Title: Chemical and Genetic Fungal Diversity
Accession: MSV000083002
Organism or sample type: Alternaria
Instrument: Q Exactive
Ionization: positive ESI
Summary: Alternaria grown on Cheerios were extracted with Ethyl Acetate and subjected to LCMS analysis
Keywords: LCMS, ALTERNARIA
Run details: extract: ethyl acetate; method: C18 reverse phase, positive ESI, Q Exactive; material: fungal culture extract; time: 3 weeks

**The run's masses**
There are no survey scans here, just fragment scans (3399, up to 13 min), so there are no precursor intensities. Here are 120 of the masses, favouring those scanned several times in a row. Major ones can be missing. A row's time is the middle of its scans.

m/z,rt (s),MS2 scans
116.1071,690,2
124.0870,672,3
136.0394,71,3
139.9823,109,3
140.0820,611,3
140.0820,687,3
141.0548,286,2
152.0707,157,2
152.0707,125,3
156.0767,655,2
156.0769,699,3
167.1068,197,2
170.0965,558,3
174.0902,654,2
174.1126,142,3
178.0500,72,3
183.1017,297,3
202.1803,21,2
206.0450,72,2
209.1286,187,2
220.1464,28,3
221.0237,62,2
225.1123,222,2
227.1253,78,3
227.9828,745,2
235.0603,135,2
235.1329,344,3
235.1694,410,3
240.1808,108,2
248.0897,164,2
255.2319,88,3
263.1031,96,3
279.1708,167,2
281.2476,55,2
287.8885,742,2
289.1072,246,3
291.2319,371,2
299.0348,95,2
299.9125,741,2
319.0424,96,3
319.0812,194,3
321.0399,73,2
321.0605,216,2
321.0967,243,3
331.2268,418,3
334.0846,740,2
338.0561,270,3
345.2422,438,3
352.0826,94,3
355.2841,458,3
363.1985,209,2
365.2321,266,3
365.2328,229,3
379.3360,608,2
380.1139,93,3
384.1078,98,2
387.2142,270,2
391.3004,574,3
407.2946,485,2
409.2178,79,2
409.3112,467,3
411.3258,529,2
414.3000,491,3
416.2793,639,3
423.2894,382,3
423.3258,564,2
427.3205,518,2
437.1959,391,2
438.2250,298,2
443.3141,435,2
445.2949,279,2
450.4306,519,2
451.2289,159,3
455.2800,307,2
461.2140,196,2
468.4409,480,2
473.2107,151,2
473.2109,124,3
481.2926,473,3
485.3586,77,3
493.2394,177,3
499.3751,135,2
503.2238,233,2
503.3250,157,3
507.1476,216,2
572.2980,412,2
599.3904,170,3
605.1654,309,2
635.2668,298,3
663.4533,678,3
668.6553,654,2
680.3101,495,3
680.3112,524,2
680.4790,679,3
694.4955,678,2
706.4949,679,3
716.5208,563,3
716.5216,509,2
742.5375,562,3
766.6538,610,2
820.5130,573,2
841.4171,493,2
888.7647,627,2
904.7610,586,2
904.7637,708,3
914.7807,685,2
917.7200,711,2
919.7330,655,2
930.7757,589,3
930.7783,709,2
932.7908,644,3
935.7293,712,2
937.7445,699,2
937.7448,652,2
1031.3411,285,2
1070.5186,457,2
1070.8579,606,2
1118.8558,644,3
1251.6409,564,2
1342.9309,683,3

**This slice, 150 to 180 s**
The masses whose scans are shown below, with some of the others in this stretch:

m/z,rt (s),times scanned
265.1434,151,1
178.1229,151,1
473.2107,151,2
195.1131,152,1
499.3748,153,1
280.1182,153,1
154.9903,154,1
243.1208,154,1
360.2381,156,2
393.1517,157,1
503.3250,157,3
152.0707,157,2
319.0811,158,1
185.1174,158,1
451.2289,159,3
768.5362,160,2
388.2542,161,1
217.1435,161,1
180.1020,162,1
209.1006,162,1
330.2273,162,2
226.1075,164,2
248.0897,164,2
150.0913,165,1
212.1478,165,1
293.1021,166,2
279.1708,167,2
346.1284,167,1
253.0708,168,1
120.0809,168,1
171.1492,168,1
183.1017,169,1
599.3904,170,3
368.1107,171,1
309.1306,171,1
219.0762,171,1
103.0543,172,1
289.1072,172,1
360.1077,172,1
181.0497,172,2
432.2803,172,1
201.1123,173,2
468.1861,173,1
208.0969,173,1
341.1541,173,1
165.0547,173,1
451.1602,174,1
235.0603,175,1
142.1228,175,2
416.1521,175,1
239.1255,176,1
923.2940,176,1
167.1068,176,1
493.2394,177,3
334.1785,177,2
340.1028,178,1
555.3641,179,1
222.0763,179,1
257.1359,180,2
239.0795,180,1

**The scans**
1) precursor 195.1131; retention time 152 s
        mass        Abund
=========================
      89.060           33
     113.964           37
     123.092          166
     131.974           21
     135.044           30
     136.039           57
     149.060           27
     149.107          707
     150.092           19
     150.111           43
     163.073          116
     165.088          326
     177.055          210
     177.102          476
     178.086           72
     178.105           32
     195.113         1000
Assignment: Composition C10H15N2O2+; not identified further. (p = 0.99).
Assigned peaks: 195.113: C10H15N2O2+ (precursor); 178.086: C10H12NO2+ (loss of NH3); 177.102: C10H13N2O+ (loss of H2O); 149.107: C9H13N2+ (loss of CH2O2); 136.039: C7H6NO2+ (loss of C3H9N); 135.044: C8H7O2+ (loss of C2H8N2); 123.092: C7H11N2+ (loss of C3H4O2)
Chance of each structure for C10H14N2O2 [M+H]+: 3-ethyl-4-(1H-imidazol-5-ylmethyl)oxolan-2-one, CCC1C(=O)OCC1Cc1cnc[nH]1 0.11; Laccarin, CC(O)=C1C(O)=NC2C1=NCCC2C 0.07; 3-(4,5,6,7-tetrahydro-1H-benzimidazol-2-yl)propanoic acid, O=C(O)CCc1nc2c([nH]1)CCCC2 0.04; other 0.78

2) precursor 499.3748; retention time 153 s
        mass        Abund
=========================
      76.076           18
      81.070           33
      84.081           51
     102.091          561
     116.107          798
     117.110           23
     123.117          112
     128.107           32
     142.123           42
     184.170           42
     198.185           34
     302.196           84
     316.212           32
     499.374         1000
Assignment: Ion C27H51N2O6+, likely [M+H]+ of C27H50N2O6; structure open. (p = 0.97).
Assigned peaks: 499.374: C27H51N2O6+ (precursor); 302.196: C15H28NO5+; 198.185: C12H24NO+; 184.170: C11H22NO+; 142.123: C8H16NO+; 123.117: C9H15+; 116.107: C6H14NO+; 102.091: C5H12NO+; 84.081: C5H10N+; 81.070: C6H9+

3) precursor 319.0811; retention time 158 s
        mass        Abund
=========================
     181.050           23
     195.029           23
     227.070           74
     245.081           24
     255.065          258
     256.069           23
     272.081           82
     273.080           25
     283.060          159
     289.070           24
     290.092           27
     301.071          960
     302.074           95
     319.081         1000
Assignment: Ion C16H15O7+, likely [M+H]+ of C16H14O7; structure open. (p = 0.96).
Assigned peaks: 319.081: C16H15O7+ (precursor); 301.071: C16H13O6+ (loss of H2O); 283.060: C16H11O5+ (loss of 2 H2O); 255.065: C15H11O4+ (loss of CH2O2 + H2O); 227.070: C14H11O3+ (loss of C2H4O4)

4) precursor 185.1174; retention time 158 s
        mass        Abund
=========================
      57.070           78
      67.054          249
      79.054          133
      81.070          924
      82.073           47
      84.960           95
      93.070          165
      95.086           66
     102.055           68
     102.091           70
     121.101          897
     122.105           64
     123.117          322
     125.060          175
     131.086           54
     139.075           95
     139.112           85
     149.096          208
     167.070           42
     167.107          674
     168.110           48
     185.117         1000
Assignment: Composition C10H17O3+; not identified further. (p = 1.00).
Assigned peaks: 185.117: C10H17O3+ (precursor); 167.107: C10H15O2+ (loss of H2O); 149.096: C10H13O+ (loss of 2 H2O); 139.112: C9H15O+ (loss of CH2O2); 139.075: C8H11O2+ (loss of C2H6O); 131.086: C10H11+ (loss of 3 H2O); 125.060: C7H9O2+ (loss of C3H8O); 123.117: C9H15+ (loss of CH2O3); 121.101: C9H13+ (loss of CH2O2 + H2O); 95.086: C7H11+ (loss of C3H6O3); 93.070: C7H9+ (loss of C3H8O3); 81.070: C6H9+; 79.054: C6H7+; 67.054: C5H7+; 57.070: C4H9+

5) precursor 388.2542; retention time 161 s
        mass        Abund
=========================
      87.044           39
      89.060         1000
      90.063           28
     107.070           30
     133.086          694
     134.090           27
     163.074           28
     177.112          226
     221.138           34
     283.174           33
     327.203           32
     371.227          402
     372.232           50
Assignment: Octaethylene glycol, OCCOCCOCCOCCOCCOCCOCCOCCO; C16H34O9, [M+NH4]+. No standard was run. (p = 0.91).
Assigned peaks: 371.227: C16H35O9+ (loss of NH3); 177.112: C8H17O4+ from *CCOCCOCCOCCO; 133.086: C6H13O3+ from *CCOCCOCCO; 89.060: C4H9O2+ from *CCOCCO
Chance of each structure for C16H34O9 [M+NH4]+: Octaethylene glycol, OCCOCCOCCOCCOCCOCCOCCOCCO 0.91; other 0.09

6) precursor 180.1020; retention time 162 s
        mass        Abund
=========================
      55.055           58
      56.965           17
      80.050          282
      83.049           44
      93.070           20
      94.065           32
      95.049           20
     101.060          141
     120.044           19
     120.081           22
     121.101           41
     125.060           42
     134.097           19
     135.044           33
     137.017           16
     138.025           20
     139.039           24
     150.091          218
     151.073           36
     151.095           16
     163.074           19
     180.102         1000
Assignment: Composition C10H14NO2+; not identified further. (p = 0.99).
Assigned peaks: 180.102: C10H14NO2+ (precursor); 163.074: C10H11O2+ (loss of NH3); 150.091: C9H12NO+ (loss of CH2O); 135.044: C8H7O2+ (loss of C2H7N); 134.097: C9H12N+ (loss of CH2O2); 125.060: C7H9O2+ (loss of C3H5N); 121.101: C9H13+ (loss of CHNO2); 120.081: C8H10N+ (loss of C2H4O2); 120.044: C7H6NO+ (loss of C3H8O); 101.060: C5H9O2+ (loss of C5H5N); 95.049: C6H7O+ (loss of C4H7NO); 94.065: C6H8N+ (loss of C4H6O2); 93.070: C7H9+ (loss of C3H5NO2); 83.049: C5H7O+ (loss of C5H7NO); 80.050: C5H6N+; 55.055: C4H7+

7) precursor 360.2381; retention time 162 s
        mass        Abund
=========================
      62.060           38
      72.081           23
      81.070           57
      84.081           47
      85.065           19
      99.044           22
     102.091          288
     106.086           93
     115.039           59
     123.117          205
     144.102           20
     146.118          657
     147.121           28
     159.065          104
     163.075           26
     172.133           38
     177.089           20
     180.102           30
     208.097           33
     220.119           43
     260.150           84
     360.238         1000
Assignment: Ion C18H34NO6+, likely [M+H]+ of C18H33NO6; structure open. (p = 0.97).
Assigned peaks: 360.238: C18H34NO6+ (precursor); 260.150: C12H22NO5+; 220.119: C9H18NO5+; 180.102: C10H14NO2+; 172.133: C9H18NO2+; 159.065: C7H11O4+; 146.118: C7H16NO2+; 123.117: C9H15+; 115.039: C5H7O3+; 106.086: C4H12NO2+; 102.091: C5H12NO+; 84.081: C5H10N+; 81.070: C6H9+; 62.060: C2H8NO+
Chance of each structure for C18H33NO6 [M+H]+: COC(=O)CCC(=O)OC1CC(C)(C)N(OCC(C)(C)O)C(C)(C)C1 0.04; CC(C)(O)CON1C(C)(C)CC(OC(=O)CCCC(=O)O)CC1(C)C 0.03; CC1(C)CC(O)CC(C)(C)N1CCOCCOC(=O)CCCC(=O)O (in silico) 0.03; other 0.90

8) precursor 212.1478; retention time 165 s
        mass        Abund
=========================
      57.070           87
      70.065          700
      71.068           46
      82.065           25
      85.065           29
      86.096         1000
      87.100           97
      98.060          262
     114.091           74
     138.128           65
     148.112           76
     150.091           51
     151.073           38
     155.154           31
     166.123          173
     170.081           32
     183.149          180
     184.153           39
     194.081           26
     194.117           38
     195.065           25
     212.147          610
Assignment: Tentatively Cyclo(proline-leucine), CC(C)CC1NC(=O)C2CCCN2C1=O or a related isomer (C11H18N2O2, [M+H]+). The selected precursor is its M+1 isotope peak. (p = 0.62)

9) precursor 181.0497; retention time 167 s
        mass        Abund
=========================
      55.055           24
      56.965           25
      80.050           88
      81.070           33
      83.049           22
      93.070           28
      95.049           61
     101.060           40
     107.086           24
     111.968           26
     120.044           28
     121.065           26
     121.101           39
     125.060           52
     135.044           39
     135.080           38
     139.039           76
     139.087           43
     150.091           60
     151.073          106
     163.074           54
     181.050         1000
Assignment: Ion formula probably C9H9O4+.

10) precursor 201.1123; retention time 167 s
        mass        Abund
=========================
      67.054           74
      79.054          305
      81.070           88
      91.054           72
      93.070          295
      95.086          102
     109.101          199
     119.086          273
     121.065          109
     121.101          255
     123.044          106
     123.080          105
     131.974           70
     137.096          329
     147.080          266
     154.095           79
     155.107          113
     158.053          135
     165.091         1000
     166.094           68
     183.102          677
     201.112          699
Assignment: Composition C10H17O4+; not identified further. (p = 1.00).
Assigned peaks: 201.112: C10H17O4+ (precursor); 183.102: C10H15O3+ (loss of H2O); 165.091: C10H13O2+ (loss of 2 H2O); 155.107: C9H15O2+ (loss of CH2O2); 147.080: C10H11O+ (loss of 3 H2O); 137.096: C9H13O+ (loss of CH2O2 + H2O); 123.080: C8H11O+ (loss of C2H6O3); 123.044: C7H7O2+; 121.101: C9H13+ (loss of CH4O4); 121.065: C8H9O+; 119.086: C9H11+; 109.101: C8H13+ (loss of C2H4O4); 95.086: C7H11+; 93.070: C7H9+; 91.054: C7H7+; 81.070: C6H9+; 79.054: C6H7+; 67.054: C5H7+

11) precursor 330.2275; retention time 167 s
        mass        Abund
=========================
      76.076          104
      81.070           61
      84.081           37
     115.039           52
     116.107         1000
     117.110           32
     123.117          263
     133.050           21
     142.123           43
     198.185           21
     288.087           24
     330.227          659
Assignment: Ion C17H32NO5+, likely [M+H]+ of C17H31NO5; structure open. (p = 0.97). Likely class: Fatty Acyls.
Assigned peaks: 330.227: C17H32NO5+ (precursor); 142.123: C8H16NO+; 123.117: C9H15+; 116.107: C6H14NO+; 115.039: C5H7O3+; 81.070: C6H9+; 76.076: C3H10NO+
Chance of each structure for C17H31NO5 [M+H]+: COCCN1C(C)(C)CC(OC(=O)CCCC(=O)O)CC1(C)C (in silico) 0.09; COCCN1C(C)(C)CC(OC(=O)CCC(=O)OC)CC1(C)C (in silico) 0.06; other 0.85

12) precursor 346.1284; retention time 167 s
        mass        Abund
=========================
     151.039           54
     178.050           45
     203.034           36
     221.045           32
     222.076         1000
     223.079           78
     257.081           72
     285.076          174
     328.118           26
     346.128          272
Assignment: Ion C18H20NO6+, likely [M+H]+ of C18H19NO6; structure open. (p = 0.95).
Assigned peaks: 346.128: C18H20NO6+ (precursor); 285.076: C16H13O5+ (loss of C2H7NO); 257.081: C15H13O4+ (loss of C3H7NO2); 222.076: C11H12NO4+; 178.050: C9H8NO3+; 151.039: C8H7O3+

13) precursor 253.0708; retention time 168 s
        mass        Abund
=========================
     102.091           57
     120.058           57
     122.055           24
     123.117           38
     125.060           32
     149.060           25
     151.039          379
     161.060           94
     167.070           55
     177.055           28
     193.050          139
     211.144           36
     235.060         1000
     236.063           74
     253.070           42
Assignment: Ion C12H13O6+, likely [M+H]+ of C12H12O6; structure open. (p = 0.99).
Assigned peaks: 253.070: C12H13O6+ (precursor); 235.060: C12H11O5+ (loss of H2O); 193.050: C10H9O4+ (loss of C2H4O2); 167.070: C9H11O3+ (loss of C3H2O3); 161.060: C10H9O2+ (loss of C2H4O4); 151.039: C8H7O3+
Chance of each structure for C12H12O6 [M+H]+: Cc1cc(O)cc2c1C(=O)CC(O)(CC(=O)O)O2 (in silico) 0.10; 5-(2,4-dihydroxy-6-methylphenyl)-3,5-dioxopentanoic acid, Cc1cc(O)cc(O)c1C(=O)CC(=O)CC(=O)O 0.06; CC1(O)CC(=O)c2c(CC(=O)O)cc(O)cc2O1 (in silico) 0.06; other 0.78

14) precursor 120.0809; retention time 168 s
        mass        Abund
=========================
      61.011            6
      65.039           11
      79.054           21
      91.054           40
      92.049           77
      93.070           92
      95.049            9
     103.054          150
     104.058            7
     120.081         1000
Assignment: Composition C8H10N+; not identified further. (p = 1.00).
Assigned peaks: 120.081: C8H10N+ (precursor); 103.054: C8H7+ (loss of NH3); 93.070: C7H9+ (loss of HCN); 92.049: C6H6N+ (loss of C2H4); 91.054: C7H7+ (loss of CH3N); 79.054: C6H7+ (loss of C2H3N); 65.039: C5H5+ (loss of C3H5N)

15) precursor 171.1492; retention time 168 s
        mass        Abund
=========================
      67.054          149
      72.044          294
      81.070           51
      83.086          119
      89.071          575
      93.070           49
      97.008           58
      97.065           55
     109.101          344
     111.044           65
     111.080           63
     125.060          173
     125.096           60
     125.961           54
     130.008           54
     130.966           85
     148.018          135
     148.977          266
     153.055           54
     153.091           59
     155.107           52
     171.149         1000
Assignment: Ion C9H19N2O+, likely [M+H]+ of C9H18N2O; structure open. (p = 0.91).
Assigned peaks: 171.149: C9H19N2O+ (precursor); 125.096: C8H13O+ (loss of CH6N2); 111.080: C7H11O+ (loss of C2H8N2); 109.101: C8H13+ (loss of CH6N2O); 97.065: C6H9O+ (loss of C3H10N2); 93.070: C7H9+; 89.071: C3H9N2O+ (loss of C6H10); 83.086: C6H11+ (loss of C3H8N2O); 81.070: C6H9+ (loss of C3H10N2O); 72.044: C3H6NO+ (loss of C6H13N); 67.054: C5H7+

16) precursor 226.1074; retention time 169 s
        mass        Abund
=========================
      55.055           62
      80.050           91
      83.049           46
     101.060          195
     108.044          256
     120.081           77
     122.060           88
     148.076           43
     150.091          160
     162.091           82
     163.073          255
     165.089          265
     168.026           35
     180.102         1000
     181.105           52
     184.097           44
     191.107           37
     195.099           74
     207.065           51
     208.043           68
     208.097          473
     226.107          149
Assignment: Ion C11H16NO4+, likely [M+H]+ of C11H15NO4; structure open. (p = 0.99).
Assigned peaks: 226.107: C11H16NO4+ (precursor); 208.097: C11H14NO3+ (loss of H2O); 184.097: C9H14NO3+ (loss of C2H2O); 180.102: C10H14NO2+ (loss of CH2O2); 162.091: C10H12NO+ (loss of CH2O2 + H2O); 150.091: C9H12NO+ (loss of C2H4O3); 148.076: C9H10NO+ (loss of C2H6O3); 122.060: C7H8NO+; 120.081: C8H10N+; 108.044: C6H6NO+; 101.060: C5H9O2+; 83.049: C5H7O+; 80.050: C5H6N+; 55.055: C4H7+
Chance of each structure for C11H15NO4 [M+H]+: 5-[2-formyl-5-(hydroxymethyl)pyrrol-1-yl]pentanoic acid, O=Cc1ccc(CO)n1CCCCC(=O)O (in silico) 0.11; other 0.89

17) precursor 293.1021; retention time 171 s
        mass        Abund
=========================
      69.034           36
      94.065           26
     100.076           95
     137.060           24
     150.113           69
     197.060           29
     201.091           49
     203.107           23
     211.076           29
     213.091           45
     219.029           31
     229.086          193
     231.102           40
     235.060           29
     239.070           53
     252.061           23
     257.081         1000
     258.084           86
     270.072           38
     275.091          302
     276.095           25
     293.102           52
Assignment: Tentative: Altenuene (C15H16O6, [M+H]+), O(C)c1cc(O)c2c(c1)C1=CC(O)C(O)CC1(C)OC2=O, or a close isomer.
Assigned peaks: 293.102: C15H17O6+ (precursor); 275.091: C15H15O5+ (loss of H2O); 257.081: C15H13O4+ (loss of 2 H2O); 239.070: C15H11O3+ (loss of 3 H2O); 231.102: C14H15O3+ (loss of CH2O3); 229.086: C14H13O3+ (loss of CH2O2 + H2O); 213.091: C14H13O2+ (loss of CH4O4); 203.107: C13H15O2+ (loss of C2H2O4); 69.034: C4H5O+

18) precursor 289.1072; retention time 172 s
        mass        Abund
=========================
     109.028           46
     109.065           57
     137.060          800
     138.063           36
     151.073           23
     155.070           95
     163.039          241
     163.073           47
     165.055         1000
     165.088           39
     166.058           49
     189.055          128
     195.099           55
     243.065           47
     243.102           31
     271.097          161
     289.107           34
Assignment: Composition C16H17O5+; not identified further. (p = 1.00).
Assigned peaks: 289.107: C16H17O5+ (precursor); 271.097: C16H15O4+ (loss of H2O); 243.065: C14H11O4+ (loss of C2H6O); 189.055: C11H9O3+; 165.055: C9H9O3+; 163.039: C9H7O3+; 155.070: C8H11O3+; 137.060: C8H9O2+; 109.065: C7H9O+; 109.028: C6H5O2+

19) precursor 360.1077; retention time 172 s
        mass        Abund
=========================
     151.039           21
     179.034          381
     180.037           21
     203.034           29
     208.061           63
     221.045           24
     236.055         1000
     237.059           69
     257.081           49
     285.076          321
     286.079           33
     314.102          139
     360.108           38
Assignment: Ion C18H18NO7+, likely [M+H]+ of C18H17NO7; structure open. (p = 0.97).
Assigned peaks: 360.108: C18H18NO7+ (precursor); 314.102: C17H16NO5+ (loss of CH2O2); 285.076: C16H13O5+ (loss of C2H5NO2); 257.081: C15H13O4+; 236.055: C11H10NO5+; 208.061: C10H10NO4+; 179.034: C9H7O4+

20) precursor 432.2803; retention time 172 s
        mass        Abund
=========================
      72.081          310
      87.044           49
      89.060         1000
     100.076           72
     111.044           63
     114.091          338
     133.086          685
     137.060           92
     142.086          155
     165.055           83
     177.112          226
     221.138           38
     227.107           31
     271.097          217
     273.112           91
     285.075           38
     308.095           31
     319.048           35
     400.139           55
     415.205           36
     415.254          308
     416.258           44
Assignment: Composition C18H42NO10+; not identified further. (p = 1.00). Likely class: Organooxygen compounds.
Assigned peaks: 415.254: C18H39O10+ (loss of NH3); 177.112: C8H17O4+; 165.055: C9H9O3+; 137.060: C8H9O2+; 133.086: C6H13O3+; 111.044: C6H7O2+; 89.060: C4H9O2+; 87.044: C4H7O2+

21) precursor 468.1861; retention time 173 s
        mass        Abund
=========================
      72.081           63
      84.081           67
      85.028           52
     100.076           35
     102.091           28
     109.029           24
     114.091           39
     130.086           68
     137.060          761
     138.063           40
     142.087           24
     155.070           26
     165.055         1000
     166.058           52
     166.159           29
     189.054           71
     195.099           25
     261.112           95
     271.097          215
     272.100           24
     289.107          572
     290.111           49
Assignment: Ion C22H30NO10+, likely [M+NH4]+ of C22H26O10; structure open. (p = 0.98).
Assigned peaks: 289.107: C16H17O5+; 271.097: C16H15O4+; 261.112: C15H17O4+; 189.054: C11H9O3+; 165.055: C9H9O3+; 137.060: C8H9O2+; 85.028: C4H5O2+

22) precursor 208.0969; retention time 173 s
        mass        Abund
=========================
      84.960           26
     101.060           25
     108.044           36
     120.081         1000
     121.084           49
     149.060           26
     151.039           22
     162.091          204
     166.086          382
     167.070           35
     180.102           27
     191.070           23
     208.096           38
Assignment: C11H13NO3, seen as [M+H]+. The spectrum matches N-acetylphenylalanine, CC(O)=NC(Cc1ccccc1)C(=O)O (MSI level 2). Compound class: Carboxylic acids and derivatives.
Assigned peaks: 208.096: C11H14NO3+ (precursor); 166.086: C9H12NO2+ (loss of C2H2O); 162.091: C10H12NO+ (loss of CH2O2); 149.060: C9H9O2+ from *C(Cc1ccccc1)C(=O)O; 120.081: C8H10N+ phenylalanine immonium

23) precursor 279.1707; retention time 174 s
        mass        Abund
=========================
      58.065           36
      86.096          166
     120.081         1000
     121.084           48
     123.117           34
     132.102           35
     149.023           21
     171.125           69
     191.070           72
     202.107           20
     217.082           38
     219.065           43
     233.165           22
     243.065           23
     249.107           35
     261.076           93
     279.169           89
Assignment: [M+H]+ of C15H22N2O3. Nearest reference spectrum H-Phe-Leu-OH, CC(C)CC(NC(=O)C(N)Cc1ccccc1)C(=O)O; the fit is partial, so an isomer is as likely. Could also be Phenylalanylisoleucine (CCC(C)C(NC(=O)C(N)Cc1ccccc1)C(=O)O). (Carboxylic acids and derivatives).
Assigned peaks: 279.169: C15H23N2O3+ (precursor); 233.165: C14H21N2O+ (loss of CH2O2); 132.102: C6H14NO2+; 120.081: C8H10N+; 86.096: C5H12N+

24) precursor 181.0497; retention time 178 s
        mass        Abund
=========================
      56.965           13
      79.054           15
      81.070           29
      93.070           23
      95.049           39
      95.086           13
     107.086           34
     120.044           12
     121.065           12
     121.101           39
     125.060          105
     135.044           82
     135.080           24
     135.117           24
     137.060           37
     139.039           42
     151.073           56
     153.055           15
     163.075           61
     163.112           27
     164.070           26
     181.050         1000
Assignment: Composition C9H9O4+; not identified further. (p = 0.99).
Assigned peaks: 181.050: C9H9O4+ (precursor); 153.055: C8H9O3+ (loss of CO); 139.039: C7H7O3+ (loss of C2H2O); 137.060: C8H9O2+ (loss of CO2); 135.044: C8H7O2+ (loss of CH2O2); 125.060: C7H9O2+ (loss of C2O2); 95.049: C6H7O+ (loss of C3H2O3); 93.070: C7H9+ (loss of C2O4); 81.070: C6H9+ (loss of C3O4); 79.054: C6H7+
Chance of each structure for C9H8O4 [M+H]+: 4,7-dihydroxy-5-methyl-3H-2-benzofuran-1-one, Cc1cc(O)c2c(c1O)COC2=O 0.07; COc1cc(O)c2c(c1)COC2=O 0.06; other 0.87

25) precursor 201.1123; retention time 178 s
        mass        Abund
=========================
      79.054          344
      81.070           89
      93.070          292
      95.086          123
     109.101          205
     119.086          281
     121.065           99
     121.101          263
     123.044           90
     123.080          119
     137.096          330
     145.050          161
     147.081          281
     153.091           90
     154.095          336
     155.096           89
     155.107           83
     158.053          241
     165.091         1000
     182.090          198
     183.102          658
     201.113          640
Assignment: Composition C10H17O4+; not identified further. (p = 1.00).
Assigned peaks: 201.113: C10H17O4+ (precursor); 183.102: C10H15O3+ (loss of H2O); 165.091: C10H13O2+ (loss of 2 H2O); 155.107: C9H15O2+ (loss of CH2O2); 153.091: C9H13O2+ (loss of CH4O2); 147.081: C10H11O+ (loss of 3 H2O); 145.050: C6H9O4+ (loss of C4H8); 137.096: C9H13O+ (loss of CH2O2 + H2O); 123.080: C8H11O+ (loss of C2H6O3); 123.044: C7H7O2+; 121.101: C9H13+ (loss of CH4O4); 121.065: C8H9O+; 119.086: C9H11+; 109.101: C8H13+ (loss of C2H4O4); 95.086: C7H11+; 93.070: C7H9+; 81.070: C6H9+; 79.054: C6H7+

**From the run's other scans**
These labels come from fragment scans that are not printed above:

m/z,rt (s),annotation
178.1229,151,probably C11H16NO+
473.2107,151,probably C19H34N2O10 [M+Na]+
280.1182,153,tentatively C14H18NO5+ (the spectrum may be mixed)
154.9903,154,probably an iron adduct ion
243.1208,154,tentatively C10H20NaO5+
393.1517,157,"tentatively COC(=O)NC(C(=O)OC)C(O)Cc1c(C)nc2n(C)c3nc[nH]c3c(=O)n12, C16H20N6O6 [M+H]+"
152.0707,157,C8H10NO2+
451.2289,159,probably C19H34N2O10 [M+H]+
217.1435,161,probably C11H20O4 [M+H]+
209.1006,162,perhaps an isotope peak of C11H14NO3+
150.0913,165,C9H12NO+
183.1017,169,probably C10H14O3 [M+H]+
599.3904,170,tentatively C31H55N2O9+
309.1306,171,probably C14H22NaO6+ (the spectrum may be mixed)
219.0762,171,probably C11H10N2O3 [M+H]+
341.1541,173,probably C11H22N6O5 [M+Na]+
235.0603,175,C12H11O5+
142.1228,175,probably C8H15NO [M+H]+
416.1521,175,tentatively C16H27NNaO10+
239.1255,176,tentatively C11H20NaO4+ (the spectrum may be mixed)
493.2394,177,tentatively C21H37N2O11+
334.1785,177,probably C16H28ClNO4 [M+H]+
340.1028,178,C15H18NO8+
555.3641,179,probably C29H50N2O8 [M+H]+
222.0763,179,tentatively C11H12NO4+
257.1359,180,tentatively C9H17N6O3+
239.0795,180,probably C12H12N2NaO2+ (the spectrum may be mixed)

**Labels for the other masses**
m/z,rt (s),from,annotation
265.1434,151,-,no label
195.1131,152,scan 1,C10H15N2O2+
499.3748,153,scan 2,probably C27H50N2O6 [M+H]+
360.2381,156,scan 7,probably C18H33NO6 [M+H]+
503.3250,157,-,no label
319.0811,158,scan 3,probably C16H14O7 [M+H]+
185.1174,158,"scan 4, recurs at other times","C10H17O3+ (perhaps background, or a peak's tail)"
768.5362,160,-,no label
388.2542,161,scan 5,"Octaethylene glycol, C16H34O9 [M+NH4]+, usually a lab contaminant"
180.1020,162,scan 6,C10H14NO2+
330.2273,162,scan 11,probably C17H31NO5 [M+H]+
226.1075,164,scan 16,probably C11H15NO4 [M+H]+
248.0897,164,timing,probably [M+Na]+ of the molecule that gives 226.1075 (C11H15NO4)
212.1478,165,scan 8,perhaps an isotope peak of C11H19N2O2+
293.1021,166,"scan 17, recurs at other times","tentatively Altenuene or an isomer, C15H16O6 [M+H]+ (perhaps background, or a peak's tail)"
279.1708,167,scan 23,"tentatively H-Phe-Leu-OH or an isomer, C15H22N2O3 [M+H]+"
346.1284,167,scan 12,probably C18H19NO6 [M+H]+
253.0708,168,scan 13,probably C12H12O6 [M+H]+
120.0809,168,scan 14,C8H10N+
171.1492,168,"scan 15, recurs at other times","probably C9H18N2O [M+H]+ (perhaps background, or a peak's tail)"
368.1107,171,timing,probably [M+Na]+ of the molecule that gives 346.1284 (C18H19NO6)
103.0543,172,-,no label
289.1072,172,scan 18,C16H17O5+
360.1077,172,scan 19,probably C18H17NO7 [M+H]+
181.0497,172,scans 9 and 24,tentatively C9H9O4+
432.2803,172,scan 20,C18H42NO10+
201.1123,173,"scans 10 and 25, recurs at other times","C10H17O4+ (perhaps background, or a peak's tail)"
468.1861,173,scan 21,probably C22H26O10 [M+NH4]+
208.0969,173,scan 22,"putatively N-acetylphenylalanine, C11H13NO3 [M+H]+"
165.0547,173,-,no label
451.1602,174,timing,probably [M+H]+ of the molecule that gives 468.1861 (C22H26O10)
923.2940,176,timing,probably [2M+Na]+ of the molecule that gives 468.1861 (C22H26O10)
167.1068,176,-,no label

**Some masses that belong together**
- At 164 s, 2 masses probably come from one molecule, C11H15NO4: 226.1075 [M+H]+ and 248.0897 [M+Na]+.
- At 167 s, 2 masses probably come from one molecule, C18H19NO6: 346.1284 [M+H]+ and 368.1107 [M+Na]+.
- At 173 s, 3 masses probably come from one molecule, C22H26O10: 468.1861 [M+NH4]+, 451.1602 [M+H]+ and 923.2940 [2M+Na]+.